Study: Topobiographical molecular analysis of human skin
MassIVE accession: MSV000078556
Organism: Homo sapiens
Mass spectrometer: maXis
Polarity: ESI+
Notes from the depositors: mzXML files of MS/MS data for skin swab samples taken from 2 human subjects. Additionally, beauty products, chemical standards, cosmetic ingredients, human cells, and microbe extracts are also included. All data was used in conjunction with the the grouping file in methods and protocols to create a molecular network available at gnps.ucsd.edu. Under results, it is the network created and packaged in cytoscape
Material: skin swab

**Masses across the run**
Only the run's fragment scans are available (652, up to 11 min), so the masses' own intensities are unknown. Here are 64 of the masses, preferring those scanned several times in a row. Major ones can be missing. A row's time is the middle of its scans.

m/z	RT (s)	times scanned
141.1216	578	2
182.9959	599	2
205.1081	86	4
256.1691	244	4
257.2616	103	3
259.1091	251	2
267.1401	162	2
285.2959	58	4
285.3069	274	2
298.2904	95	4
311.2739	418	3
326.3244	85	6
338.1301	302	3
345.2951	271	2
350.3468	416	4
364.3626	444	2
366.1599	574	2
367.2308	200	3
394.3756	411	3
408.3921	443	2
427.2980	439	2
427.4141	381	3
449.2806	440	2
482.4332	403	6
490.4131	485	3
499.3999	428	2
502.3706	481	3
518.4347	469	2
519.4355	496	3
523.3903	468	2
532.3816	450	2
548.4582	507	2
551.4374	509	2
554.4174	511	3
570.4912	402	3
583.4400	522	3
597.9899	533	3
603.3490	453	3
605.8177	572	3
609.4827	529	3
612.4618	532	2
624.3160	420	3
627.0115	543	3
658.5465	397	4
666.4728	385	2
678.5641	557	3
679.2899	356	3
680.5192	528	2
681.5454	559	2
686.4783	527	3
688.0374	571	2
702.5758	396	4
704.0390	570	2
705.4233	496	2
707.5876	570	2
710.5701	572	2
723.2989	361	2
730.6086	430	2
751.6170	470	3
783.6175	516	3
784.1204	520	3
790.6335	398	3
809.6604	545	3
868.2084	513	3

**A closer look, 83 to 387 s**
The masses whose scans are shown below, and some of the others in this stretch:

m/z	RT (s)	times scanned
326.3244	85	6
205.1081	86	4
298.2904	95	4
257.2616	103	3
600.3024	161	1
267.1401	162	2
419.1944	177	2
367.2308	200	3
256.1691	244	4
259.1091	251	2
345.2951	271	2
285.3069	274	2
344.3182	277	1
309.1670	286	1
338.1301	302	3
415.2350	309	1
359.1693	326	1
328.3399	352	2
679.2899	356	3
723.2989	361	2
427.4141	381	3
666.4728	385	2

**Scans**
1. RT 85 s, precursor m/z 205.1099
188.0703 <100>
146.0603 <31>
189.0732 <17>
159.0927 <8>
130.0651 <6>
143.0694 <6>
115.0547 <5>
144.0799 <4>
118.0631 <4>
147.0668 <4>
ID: Reads as calcium adduct ion (CaC6H19N3O2+). A better scan would help confirm this. Estimated probability 0.55.

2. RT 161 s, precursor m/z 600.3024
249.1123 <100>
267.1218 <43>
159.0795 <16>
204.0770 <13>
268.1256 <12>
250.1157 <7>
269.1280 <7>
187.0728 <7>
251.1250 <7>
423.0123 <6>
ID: Tentative composition C29H46NO12+. Estimated probability 0.57.
Peak formulas, by exact mass: 159.0795 C11H11O+; 187.0728 C12H11O2+; 249.1123 C14H17O4+; 251.1250 C14H19O4+; 267.1218 C14H19O5+

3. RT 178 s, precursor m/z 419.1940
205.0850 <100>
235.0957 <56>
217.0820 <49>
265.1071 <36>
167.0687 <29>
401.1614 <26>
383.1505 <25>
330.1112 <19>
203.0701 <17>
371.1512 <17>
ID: Likely metal adduct ion. Estimated probability 0.56.

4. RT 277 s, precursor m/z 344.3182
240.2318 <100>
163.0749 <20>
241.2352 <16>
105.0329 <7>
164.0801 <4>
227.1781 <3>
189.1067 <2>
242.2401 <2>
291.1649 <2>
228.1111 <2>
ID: Tentative composition C20H42NO3+. A better scan would help confirm this. Estimated probability 0.65.
Peak formulas, by exact mass: 240.2318 C15H30NO+

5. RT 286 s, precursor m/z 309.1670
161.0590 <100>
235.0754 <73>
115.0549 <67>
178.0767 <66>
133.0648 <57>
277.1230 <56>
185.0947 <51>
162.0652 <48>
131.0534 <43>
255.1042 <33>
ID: Tentative composition C17H25O5+. The call may need more than this one scan.

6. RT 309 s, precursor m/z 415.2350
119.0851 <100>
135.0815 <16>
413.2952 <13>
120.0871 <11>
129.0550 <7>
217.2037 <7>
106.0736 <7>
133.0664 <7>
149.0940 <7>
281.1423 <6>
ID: Tentative composition C27H31N2O2+. A better scan would help confirm this. Estimated probability 0.74.
Peak formulas, by exact mass: 119.0851 C9H11+; 135.0815 C9H11O+; 149.0940 C10H13O+

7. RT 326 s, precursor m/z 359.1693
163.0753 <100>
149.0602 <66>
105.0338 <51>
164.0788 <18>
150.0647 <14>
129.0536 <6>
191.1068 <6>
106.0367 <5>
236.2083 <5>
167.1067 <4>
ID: Tentative composition C17H27O8+. This ion alone may not settle the call. Estimated probability 0.69.
Peak formulas, by exact mass: 105.0338 C7H5O+; 129.0536 C6H9O3+; 149.0602 C9H9O2+; 163.0753 C10H11O2+; 167.1067 C10H15O2+; 191.1068 C12H15O2+

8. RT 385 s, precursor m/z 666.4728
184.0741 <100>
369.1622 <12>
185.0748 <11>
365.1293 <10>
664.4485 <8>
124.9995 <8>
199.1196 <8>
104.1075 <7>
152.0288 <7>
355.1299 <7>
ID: A weak lead: PC O-26:1;O2, C34H69NO9P, [M]+. Estimated probability 0.58.
Peak formulas, by exact mass: 104.1075 C5H14NO+; 124.9995 C2H6O4P+; 369.1622 C15H30O8P+

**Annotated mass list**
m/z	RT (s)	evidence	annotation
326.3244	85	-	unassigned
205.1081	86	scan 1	probably a calcium adduct ion
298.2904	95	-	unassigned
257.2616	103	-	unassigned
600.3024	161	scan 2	tentatively C29H46NO12+
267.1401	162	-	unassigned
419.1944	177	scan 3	probably a metal adduct ion
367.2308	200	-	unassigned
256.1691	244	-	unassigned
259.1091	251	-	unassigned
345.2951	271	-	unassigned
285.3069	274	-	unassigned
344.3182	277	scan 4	tentatively C20H42NO3+
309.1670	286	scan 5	tentatively C17H25O5+
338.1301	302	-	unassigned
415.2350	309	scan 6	tentatively C27H31N2O2+
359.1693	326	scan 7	tentatively C17H27O8+
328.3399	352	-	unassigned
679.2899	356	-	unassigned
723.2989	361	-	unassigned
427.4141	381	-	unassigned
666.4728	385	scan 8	tentatively PC O-26:1;O2, C34H69NO9P [M]+